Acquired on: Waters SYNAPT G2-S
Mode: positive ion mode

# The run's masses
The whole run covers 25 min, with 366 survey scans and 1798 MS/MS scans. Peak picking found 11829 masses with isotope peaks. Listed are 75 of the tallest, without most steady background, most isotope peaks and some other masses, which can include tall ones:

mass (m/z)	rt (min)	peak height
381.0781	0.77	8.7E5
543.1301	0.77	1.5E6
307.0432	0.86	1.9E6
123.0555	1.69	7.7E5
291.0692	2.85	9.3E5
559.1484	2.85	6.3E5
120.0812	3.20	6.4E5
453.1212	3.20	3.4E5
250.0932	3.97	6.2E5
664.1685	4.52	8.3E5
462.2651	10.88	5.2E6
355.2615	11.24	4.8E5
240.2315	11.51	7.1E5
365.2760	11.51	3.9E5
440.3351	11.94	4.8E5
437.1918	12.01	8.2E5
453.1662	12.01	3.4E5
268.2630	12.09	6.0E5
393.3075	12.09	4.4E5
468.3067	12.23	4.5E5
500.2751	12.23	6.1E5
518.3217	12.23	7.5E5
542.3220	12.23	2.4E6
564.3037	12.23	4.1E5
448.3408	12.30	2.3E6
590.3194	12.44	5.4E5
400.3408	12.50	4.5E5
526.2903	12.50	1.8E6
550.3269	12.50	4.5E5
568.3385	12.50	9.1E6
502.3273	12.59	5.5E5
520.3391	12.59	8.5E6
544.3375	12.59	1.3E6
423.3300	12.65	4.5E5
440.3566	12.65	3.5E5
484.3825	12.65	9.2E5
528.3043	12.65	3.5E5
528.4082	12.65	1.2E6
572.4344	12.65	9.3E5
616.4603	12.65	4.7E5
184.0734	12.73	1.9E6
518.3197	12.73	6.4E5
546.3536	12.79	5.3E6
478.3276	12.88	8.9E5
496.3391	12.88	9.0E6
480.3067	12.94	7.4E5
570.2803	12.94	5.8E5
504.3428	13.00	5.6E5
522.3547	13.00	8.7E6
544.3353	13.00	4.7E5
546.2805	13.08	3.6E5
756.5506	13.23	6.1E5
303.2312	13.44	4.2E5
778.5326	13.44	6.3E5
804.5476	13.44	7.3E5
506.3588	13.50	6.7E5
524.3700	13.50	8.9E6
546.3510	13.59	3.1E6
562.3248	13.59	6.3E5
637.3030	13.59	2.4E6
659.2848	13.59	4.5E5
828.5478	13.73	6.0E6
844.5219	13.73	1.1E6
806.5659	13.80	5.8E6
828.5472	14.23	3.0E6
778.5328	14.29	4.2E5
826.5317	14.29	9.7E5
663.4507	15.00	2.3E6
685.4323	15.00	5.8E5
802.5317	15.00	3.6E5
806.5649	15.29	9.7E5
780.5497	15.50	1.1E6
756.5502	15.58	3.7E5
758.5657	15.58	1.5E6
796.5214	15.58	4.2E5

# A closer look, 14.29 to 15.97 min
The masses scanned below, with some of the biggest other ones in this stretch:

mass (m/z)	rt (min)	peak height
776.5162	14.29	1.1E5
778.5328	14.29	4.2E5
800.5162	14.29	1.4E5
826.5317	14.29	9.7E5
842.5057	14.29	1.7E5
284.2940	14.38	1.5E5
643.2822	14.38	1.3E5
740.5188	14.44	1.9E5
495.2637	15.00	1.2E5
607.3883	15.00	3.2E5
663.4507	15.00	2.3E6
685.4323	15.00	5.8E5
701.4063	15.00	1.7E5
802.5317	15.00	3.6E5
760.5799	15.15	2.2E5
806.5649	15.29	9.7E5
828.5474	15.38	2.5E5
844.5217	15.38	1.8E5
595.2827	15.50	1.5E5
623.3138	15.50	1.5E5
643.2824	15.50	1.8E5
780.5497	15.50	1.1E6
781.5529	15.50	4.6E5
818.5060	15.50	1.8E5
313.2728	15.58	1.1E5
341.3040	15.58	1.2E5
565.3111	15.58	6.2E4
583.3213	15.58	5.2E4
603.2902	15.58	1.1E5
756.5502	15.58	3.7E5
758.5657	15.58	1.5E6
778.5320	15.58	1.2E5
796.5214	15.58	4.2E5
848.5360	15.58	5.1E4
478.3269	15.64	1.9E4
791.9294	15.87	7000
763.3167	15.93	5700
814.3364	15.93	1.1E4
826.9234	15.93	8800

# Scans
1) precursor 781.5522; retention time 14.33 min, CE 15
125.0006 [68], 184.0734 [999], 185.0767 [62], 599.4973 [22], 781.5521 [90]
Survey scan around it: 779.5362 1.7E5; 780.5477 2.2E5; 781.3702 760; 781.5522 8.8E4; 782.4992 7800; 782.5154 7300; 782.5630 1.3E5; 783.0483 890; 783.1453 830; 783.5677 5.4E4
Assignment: A weak lead: PC 36:5, C44H78NO8P, [M+H]+. What was isolated is the M+1 isotope of that ion.

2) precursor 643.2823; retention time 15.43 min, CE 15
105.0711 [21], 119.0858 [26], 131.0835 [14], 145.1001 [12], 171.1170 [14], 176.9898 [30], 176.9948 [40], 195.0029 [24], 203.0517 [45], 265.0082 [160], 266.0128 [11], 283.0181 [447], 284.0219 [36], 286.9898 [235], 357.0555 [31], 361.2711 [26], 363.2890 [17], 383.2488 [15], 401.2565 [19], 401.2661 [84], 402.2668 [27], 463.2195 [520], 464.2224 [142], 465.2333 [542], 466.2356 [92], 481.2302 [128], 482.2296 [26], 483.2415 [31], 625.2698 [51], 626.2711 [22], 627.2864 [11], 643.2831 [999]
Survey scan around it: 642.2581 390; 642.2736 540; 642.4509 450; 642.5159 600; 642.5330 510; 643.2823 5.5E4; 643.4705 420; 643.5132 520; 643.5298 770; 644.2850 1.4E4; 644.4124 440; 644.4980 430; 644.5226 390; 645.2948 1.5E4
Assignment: Composition C29H49NaO12P+; not identified further.

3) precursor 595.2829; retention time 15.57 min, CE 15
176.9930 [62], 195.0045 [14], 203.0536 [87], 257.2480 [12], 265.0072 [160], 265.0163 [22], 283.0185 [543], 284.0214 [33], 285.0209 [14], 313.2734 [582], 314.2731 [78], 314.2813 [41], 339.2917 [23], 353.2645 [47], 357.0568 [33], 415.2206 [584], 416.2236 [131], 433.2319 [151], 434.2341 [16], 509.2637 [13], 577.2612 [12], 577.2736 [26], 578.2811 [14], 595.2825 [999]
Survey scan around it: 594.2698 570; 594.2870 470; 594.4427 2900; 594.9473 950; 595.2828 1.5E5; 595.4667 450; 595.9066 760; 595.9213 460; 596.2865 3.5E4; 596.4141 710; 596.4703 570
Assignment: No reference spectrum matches. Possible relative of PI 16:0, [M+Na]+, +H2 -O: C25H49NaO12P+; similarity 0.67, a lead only. No formula scored well. Neutral losses: C6H10O5 to 433.2319, C6H12O6 to 415.2206.

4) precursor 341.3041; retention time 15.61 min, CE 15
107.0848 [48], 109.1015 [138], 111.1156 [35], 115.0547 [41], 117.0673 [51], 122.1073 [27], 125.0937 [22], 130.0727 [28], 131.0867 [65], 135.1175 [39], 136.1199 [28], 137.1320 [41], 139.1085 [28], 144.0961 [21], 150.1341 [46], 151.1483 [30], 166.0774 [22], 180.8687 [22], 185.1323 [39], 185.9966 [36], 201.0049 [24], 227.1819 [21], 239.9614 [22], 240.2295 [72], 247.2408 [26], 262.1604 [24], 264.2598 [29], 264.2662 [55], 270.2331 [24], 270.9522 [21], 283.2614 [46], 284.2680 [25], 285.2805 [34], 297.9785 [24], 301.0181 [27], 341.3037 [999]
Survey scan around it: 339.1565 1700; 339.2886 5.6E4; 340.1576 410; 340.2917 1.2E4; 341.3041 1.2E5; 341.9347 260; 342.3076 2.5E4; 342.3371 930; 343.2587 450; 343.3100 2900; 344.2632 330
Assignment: Tentative composition C21H41O3+.

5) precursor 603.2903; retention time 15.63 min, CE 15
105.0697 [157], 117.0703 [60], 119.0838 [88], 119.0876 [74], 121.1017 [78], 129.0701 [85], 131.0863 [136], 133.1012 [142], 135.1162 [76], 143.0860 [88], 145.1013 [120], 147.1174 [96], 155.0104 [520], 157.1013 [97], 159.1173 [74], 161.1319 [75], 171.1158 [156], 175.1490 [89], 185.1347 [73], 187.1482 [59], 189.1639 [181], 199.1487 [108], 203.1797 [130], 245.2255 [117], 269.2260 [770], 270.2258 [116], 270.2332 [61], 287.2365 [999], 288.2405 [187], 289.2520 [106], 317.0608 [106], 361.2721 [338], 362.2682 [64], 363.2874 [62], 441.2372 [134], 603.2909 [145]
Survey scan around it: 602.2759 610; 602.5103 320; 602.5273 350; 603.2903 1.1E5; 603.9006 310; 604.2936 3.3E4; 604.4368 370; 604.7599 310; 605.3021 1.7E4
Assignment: Tentative composition C29H48O11P+.
Assigned peaks:
- 603.2909: C29H48O11P+ precursor
- 289.2520: C20H33O+
- 287.2365: C20H31O+
- 269.2260: C20H29+
- 245.2255: C18H29+
- 203.1797: C15H23+
- 199.1487: C15H19+
- 189.1639: C14H21+
- 187.1482: C14H19+
- 175.1490: C13H19+
- 161.1319: C12H17+
- 159.1173: C12H15+
- 157.1013: C12H13+
- 155.0104: C3H8O5P+
- 147.1174: C11H15+
- 145.1013: C11H13+
- 143.0860: C11H11+
- 135.1162: C10H15+
- 133.1012: C10H13+
- 131.0863: C10H11+
- 129.0701: C10H9+
- 121.1017: C9H13+
- 117.0703: C9H9+
- 105.0697: C8H9+

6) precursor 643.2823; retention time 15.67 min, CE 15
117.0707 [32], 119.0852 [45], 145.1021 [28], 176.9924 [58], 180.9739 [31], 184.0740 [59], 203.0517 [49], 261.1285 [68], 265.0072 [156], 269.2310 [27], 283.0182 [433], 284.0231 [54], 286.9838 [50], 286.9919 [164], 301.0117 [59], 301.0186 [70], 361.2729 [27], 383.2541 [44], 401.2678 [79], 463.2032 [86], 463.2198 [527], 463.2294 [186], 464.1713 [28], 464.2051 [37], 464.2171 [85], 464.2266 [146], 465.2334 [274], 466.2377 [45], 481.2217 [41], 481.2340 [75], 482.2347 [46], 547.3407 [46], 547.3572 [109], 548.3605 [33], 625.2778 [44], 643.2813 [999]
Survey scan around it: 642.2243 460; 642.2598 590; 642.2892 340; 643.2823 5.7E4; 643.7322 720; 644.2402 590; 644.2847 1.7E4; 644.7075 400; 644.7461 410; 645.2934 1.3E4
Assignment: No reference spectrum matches. No formula scored well. Neutral losses: C6H10O5 to 481.2340. By mass alone: 145.1021 C11H13+, 119.0852 C9H11+, 117.0707 C9H9+.

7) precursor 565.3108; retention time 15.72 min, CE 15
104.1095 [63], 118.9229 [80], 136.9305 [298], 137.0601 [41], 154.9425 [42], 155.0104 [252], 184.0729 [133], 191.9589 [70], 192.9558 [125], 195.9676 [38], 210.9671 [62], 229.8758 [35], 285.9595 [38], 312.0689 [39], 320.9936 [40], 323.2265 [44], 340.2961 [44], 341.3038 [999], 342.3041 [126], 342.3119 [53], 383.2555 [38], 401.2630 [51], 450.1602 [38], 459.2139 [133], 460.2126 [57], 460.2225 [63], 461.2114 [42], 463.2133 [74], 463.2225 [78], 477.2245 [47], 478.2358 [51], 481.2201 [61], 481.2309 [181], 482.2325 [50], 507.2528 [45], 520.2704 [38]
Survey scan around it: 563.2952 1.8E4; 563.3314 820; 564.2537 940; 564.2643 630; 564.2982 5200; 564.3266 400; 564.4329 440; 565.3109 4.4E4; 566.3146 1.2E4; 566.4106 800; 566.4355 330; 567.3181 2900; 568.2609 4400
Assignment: Probably LPI 18:0, C27H53O12P, as [M+H-2H2O]+.
Assigned peaks:
- 481.2201: C21H38O10P+ loss of C6H12
- 477.2245: C22H38O9P+ loss of C5H12O
- 341.3038: C21H41O3+
- 155.0104: C3H8O5P+
- 137.0601: C8H9O2+

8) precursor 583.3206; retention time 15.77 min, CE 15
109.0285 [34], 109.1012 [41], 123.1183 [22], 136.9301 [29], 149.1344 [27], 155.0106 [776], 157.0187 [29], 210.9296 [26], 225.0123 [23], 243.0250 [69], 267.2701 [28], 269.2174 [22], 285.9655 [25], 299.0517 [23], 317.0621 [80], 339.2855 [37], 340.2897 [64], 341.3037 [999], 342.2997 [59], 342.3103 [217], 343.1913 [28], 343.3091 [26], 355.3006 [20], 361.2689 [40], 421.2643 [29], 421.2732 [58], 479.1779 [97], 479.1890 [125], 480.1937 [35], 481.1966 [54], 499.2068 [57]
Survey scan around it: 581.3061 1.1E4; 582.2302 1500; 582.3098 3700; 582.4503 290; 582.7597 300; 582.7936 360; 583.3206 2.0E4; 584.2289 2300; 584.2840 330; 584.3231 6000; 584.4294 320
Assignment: Tentative composition C27H52O11P+. Another ion of the same compound would help confirm this.

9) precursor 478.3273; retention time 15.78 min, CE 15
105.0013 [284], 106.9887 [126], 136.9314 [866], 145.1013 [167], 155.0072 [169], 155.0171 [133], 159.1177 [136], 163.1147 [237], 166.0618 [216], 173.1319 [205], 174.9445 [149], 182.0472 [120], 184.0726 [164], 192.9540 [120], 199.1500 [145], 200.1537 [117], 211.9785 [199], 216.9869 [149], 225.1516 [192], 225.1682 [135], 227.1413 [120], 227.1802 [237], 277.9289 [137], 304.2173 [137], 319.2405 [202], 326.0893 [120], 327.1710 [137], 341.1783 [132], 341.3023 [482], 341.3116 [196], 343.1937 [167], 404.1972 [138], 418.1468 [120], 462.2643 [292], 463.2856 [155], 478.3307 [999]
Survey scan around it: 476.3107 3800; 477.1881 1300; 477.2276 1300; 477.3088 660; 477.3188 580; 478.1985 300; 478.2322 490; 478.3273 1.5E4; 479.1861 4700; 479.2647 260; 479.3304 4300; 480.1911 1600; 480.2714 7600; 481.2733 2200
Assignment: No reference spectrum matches. No formula scored well. By mass alone: 173.1319 C13H17+, 159.1177 C12H15+, 145.1013 C11H13+.

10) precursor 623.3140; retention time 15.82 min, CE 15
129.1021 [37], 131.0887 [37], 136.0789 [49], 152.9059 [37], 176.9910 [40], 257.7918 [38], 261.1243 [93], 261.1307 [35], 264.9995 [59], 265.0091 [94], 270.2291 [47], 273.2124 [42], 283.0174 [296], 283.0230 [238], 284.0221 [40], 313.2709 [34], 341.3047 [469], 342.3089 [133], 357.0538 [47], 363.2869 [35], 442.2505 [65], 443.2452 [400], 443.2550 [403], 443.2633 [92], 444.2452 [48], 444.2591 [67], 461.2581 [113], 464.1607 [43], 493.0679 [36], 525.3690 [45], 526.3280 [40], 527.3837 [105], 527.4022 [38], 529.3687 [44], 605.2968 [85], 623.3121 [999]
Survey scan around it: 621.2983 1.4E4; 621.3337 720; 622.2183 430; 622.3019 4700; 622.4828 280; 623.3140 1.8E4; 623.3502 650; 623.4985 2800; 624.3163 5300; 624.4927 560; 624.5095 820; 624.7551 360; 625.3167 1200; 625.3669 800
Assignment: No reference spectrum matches. No formula scored well. Neutral losses: C6H12O6 to 443.2550.

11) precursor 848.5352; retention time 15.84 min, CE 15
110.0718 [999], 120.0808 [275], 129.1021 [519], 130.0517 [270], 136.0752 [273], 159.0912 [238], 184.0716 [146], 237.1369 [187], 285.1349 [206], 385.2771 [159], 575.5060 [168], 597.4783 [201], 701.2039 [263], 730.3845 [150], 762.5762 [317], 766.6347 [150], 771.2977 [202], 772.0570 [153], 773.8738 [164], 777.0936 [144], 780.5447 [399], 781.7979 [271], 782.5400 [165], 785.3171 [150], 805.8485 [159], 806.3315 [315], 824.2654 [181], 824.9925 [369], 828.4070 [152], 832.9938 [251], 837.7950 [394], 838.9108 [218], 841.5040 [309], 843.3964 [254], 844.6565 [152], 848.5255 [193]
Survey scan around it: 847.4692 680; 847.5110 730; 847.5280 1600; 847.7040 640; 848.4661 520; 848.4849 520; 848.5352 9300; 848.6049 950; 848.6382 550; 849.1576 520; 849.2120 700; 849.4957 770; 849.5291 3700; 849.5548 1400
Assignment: Tentative composition C45H80NNaO10P+. Another ion of the same compound would help confirm this. Much of the strong signal is not assigned to this ion. The spectrum may be mixed.

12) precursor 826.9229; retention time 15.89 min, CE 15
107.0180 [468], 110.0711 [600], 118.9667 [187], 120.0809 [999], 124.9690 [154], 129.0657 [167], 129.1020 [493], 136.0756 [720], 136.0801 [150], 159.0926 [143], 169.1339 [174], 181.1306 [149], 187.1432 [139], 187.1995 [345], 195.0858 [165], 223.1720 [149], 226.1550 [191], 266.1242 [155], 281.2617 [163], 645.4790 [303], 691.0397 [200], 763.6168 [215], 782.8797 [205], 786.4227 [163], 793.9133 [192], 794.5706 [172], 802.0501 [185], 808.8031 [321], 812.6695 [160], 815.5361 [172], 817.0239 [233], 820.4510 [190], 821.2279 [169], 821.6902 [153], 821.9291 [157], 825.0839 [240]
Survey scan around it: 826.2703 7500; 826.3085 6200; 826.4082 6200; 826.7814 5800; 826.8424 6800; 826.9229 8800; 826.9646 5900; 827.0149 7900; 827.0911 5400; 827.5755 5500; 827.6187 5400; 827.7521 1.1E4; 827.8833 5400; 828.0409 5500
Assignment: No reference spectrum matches. No formula scored well. By mass alone: 169.1339 C9H17N2O+, 129.0657 C5H9N2O2+, 120.0809 C8H10N+, 110.0711 C5H8N3+. Often a marker: 120.0809 (phenylalanine immonium), 110.0711 (histidine immonium); isomers are possible. The spectrum may be mixed.

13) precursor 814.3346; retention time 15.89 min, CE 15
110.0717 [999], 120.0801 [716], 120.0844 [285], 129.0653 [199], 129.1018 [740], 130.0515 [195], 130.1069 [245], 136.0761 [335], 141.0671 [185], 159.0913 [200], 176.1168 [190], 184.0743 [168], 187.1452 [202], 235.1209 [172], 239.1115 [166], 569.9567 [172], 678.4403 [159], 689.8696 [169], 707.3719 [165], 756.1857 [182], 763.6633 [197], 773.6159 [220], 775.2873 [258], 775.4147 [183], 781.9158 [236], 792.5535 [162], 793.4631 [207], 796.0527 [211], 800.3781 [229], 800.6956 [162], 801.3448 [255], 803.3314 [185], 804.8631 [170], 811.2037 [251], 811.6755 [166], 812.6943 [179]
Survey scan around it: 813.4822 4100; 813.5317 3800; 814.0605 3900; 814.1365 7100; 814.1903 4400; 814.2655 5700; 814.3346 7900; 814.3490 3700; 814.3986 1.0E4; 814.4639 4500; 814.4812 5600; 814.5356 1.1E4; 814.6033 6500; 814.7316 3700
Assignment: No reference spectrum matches. No formula scored well. By mass alone: 159.0913 C10H11N2+, 136.0761 C8H10NO+, 129.0653 C5H9N2O2+. Often a marker: 159.0913 (tryptophan immonium), 136.0761 (tyrosine immonium); isomers are possible. The spectrum may be mixed.

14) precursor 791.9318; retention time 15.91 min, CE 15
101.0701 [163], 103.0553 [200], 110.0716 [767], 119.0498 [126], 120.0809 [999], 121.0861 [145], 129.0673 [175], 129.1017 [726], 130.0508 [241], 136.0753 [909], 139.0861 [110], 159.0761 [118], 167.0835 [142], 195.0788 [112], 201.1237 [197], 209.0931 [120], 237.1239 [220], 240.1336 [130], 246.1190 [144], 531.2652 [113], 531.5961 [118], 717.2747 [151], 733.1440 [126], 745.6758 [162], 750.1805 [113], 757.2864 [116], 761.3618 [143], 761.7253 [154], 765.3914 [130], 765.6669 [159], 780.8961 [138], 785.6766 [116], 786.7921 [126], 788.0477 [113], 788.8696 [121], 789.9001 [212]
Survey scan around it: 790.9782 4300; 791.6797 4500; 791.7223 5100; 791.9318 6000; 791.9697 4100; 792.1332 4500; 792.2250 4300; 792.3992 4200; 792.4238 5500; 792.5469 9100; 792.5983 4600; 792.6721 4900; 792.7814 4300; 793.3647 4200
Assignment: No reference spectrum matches. No formula scored well. By mass alone: 159.0761 C6H11N2O3+, 130.0508 C5H8NO3+, 120.0809 C8H10N+. Often a marker: 120.0809 (phenylalanine immonium); isomers are possible. The spectrum may be mixed.

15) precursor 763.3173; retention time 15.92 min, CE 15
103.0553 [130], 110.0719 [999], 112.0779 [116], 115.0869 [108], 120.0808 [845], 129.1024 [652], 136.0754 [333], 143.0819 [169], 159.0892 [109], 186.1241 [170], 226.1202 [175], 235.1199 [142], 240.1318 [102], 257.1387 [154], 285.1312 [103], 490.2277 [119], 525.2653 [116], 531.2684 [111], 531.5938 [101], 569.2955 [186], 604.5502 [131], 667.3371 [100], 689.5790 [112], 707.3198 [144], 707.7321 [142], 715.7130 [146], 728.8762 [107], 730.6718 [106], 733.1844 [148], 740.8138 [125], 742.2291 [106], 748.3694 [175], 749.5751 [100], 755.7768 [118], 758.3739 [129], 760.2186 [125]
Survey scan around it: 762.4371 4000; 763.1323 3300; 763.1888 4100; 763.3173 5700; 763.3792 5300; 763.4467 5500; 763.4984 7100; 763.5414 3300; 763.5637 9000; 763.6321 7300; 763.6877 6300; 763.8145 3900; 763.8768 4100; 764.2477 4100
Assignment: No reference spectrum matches. No formula scored well. By mass alone: 143.0819 C6H11N2O2+, 129.1024 C6H13N2O+, 120.0808 C8H10N+, 115.0869 C5H11N2O+. Often a marker: 120.0808 (phenylalanine immonium); isomers are possible. The spectrum may be mixed.

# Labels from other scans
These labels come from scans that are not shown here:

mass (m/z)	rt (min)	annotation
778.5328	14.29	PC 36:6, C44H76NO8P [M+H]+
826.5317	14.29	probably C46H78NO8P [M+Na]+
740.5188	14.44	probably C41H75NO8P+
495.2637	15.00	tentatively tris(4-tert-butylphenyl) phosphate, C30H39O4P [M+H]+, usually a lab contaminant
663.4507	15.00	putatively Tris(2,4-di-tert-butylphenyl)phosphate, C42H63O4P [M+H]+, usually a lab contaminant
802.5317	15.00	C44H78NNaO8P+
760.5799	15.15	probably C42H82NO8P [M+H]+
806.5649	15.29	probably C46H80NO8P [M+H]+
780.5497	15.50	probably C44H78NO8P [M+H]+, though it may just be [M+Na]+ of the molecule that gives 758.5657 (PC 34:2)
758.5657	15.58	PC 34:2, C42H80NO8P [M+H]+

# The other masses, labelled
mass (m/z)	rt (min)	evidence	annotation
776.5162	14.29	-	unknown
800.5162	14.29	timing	probably [M+Na]+ of the molecule that gives 778.5328 (PC 36:6)
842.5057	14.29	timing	probably [M+K]+ of the molecule that gives 826.5317 (C46H78NO8P)
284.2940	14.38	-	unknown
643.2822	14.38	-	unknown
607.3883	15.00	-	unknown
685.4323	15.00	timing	probably [M+Na]+ of the molecule that gives 663.4507 (putatively Tris(2,4-di-tert-butylphenyl)phosphate), usually a lab contaminant
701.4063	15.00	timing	probably [M+K]+ of the molecule that gives 663.4507 (putatively Tris(2,4-di-tert-butylphenyl)phosphate), usually a lab contaminant
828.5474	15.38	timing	probably [M+Na]+ of the molecule that gives 806.5649 (C46H80NO8P)
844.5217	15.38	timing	probably [M+K]+ of the molecule that gives 806.5649 (C46H80NO8P)
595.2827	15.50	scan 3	unknown
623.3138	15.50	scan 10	unknown
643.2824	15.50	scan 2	probably C29H49NaO12P+
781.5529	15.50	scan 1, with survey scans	probably an isotope peak of 780.5497
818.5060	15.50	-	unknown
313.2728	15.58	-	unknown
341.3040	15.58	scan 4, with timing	C21H41O3+, probably an in-source fragment of the molecule that gives 565.3111 (likely LPI 18:0)
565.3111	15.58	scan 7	likely LPI 18:0, C27H53O12P [M+H-2H2O]+
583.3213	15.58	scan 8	tentatively C27H52O11P+
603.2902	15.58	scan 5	tentatively C29H48O11P+
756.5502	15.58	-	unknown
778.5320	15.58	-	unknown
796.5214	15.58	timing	probably [M+K]+ of the molecule that gives 758.5657 (PC 34:2)
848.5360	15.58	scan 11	tentatively C45H80NNaO10P+ (the spectrum may be mixed)
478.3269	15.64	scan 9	unknown
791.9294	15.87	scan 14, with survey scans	probably an isotope peak of 791.5986
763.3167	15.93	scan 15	unknown
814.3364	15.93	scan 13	unknown
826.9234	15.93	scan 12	unknown

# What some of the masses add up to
- At 14.29 min, 2 masses probably come from one molecule, PC 36:6 (C44H76NO8P): 778.5328 [M+H]+ and 800.5162 [M+Na]+.
- At 14.29 min, 2 masses probably come from one molecule, C46H78NO8P: 826.5317 [M+Na]+ and 842.5057 [M+K]+.
- At 15.00 min, 3 masses probably come from one molecule, putatively Tris(2,4-di-tert-butylphenyl)phosphate (C42H63O4P), usually a lab contaminant: 663.4507 [M+H]+, 685.4323 [M+Na]+ and 701.4063 [M+K]+.
- At 15.29 min, 3 masses probably come from one molecule, C46H80NO8P: 806.5649 [M+H]+, 828.5474 [M+Na]+ and 844.5217 [M+K]+.
- At 15.58 min, 2 masses probably come from one molecule, PC 34:2 (C42H80NO8P): 758.5657 [M+H]+ and 796.5214 [M+K]+.
- At 15.58 min, 2 masses probably come from one molecule, likely LPI 18:0 (C27H53O12P): 565.3111 [M+H-2H2O]+ and 341.3040 fragment.